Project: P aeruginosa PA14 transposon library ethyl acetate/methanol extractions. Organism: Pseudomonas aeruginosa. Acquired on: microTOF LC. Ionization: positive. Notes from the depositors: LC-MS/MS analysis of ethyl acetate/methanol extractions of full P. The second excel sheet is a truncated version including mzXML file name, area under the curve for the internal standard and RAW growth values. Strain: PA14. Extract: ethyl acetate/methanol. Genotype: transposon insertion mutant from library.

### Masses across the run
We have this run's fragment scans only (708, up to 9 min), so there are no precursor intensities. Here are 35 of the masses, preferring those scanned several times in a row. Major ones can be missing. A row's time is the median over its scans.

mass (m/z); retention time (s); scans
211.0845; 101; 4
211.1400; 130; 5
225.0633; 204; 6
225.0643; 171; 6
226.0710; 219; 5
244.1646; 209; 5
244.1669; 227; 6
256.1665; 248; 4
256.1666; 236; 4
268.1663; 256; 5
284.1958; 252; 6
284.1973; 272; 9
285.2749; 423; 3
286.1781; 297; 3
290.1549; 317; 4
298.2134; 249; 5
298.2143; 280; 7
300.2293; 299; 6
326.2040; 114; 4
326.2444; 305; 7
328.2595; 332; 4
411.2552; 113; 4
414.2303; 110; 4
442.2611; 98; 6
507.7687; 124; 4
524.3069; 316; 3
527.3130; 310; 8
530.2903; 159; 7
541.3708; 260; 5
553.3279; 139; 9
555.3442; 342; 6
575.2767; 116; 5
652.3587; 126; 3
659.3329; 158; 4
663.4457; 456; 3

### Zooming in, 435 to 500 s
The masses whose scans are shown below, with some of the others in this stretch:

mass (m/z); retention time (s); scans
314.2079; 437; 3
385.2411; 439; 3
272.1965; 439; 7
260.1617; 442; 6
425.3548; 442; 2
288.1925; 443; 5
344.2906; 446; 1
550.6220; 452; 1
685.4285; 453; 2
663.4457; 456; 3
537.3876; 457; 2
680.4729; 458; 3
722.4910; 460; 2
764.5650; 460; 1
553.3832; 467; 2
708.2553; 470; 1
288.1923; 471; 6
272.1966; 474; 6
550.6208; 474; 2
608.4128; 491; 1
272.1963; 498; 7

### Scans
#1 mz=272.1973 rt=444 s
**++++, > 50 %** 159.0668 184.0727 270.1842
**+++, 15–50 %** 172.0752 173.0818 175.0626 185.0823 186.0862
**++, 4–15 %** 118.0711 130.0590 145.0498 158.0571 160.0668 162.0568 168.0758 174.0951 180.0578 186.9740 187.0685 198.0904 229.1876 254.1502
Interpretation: Likely magnesium adduct ion: MgC13H27N3Na+. A better scan would help confirm this. Confidence 0.65.

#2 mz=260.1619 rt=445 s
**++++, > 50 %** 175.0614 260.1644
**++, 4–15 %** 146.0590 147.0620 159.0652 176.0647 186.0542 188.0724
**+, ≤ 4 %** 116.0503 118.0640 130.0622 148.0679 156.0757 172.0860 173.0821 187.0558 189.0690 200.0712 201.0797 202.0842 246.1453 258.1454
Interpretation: Assigned product ions: 188.0724 C11H10NO2+, 146.0590 C9H8NO+. C16H22NO2+; most likely C16H21NO2 as [M+H]+. No structure assigned. Confidence 0.74.
Ranked candidates for C16H21NO2 [M+H]+:
2-heptyl-3-hydroxy-4(1H)-Quinolone, CCCCCCCc1nc2ccccc2c(O)c1O: 0.24
none of these: 0.76

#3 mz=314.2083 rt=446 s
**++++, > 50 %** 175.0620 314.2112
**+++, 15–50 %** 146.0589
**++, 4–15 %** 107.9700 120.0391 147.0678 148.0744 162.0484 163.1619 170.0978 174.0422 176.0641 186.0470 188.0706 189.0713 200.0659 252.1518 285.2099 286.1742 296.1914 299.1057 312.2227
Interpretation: Precursor loses C2H4 to 286.1742. Fragment formulas: 188.0706 C11H10NO2+, 146.0589 C9H8NO+. Ion formula probably C20H28NO2+.

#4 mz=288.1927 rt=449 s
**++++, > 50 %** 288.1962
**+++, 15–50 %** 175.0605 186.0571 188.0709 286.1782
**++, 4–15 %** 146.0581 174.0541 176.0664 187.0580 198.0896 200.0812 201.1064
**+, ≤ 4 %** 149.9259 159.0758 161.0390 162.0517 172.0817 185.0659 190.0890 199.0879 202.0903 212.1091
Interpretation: Ion formula probably C18H26NO2+.

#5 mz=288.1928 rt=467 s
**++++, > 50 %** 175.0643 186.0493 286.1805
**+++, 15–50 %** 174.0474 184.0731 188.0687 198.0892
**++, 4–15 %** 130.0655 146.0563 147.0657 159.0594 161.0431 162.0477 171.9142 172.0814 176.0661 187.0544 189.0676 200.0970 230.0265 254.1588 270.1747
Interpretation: Ion formula probably C18H26NO2+.

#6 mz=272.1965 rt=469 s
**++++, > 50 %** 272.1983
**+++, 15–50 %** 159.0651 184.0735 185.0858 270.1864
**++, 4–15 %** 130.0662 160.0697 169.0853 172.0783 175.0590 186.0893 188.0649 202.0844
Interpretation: Likely magnesium adduct ion: MgC13H27N3Na+. A better scan would help confirm this. Confidence 0.56.

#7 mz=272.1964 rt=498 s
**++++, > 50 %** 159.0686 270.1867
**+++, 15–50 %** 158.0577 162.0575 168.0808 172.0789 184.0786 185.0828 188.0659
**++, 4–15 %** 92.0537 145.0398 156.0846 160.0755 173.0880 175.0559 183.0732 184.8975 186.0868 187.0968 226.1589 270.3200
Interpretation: Likely magnesium adduct ion: MgC13H27N3Na+. A better scan would help confirm this. Confidence 0.62.

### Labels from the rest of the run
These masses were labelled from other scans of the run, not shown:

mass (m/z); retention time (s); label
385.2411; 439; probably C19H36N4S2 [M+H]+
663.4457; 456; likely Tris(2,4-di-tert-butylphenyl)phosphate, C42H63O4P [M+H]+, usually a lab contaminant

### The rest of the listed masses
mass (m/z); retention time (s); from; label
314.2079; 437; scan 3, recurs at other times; tentatively C20H28NO2+ (perhaps background, or a peak's tail)
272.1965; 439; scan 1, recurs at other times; probably a magnesium adduct ion (perhaps background, or a peak's tail)
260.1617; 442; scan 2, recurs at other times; probably C16H21NO2 [M+H]+ (perhaps background, or a peak's tail)
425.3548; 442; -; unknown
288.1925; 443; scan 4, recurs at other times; tentatively C18H26NO2+ (perhaps background, or a peak's tail)
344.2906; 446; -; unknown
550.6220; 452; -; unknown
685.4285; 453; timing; probably [M+Na]+ of the molecule that gives 663.4457 (likely Tris(2,4-di-tert-butylphenyl)phosphate), usually a lab contaminant
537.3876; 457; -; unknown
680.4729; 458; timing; probably [M+NH4]+ of the molecule that gives 663.4457 (likely Tris(2,4-di-tert-butylphenyl)phosphate), usually a lab contaminant
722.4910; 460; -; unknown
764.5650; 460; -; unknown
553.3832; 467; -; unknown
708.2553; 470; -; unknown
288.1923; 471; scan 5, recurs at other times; tentatively C18H26NO2+ (perhaps background, or a peak's tail)
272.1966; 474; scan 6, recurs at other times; probably a magnesium adduct ion (perhaps background, or a peak's tail)
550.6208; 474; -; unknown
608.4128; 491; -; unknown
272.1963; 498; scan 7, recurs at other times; probably a magnesium adduct ion (perhaps background, or a peak's tail)

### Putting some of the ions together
- At 456 s, 3 masses probably come from one molecule, likely Tris(2,4-di-tert-butylphenyl)phosphate (C42H63O4P), usually a lab contaminant: 663.4457 [M+H]+, 685.4285 [M+Na]+ and 680.4729 [M+NH4]+.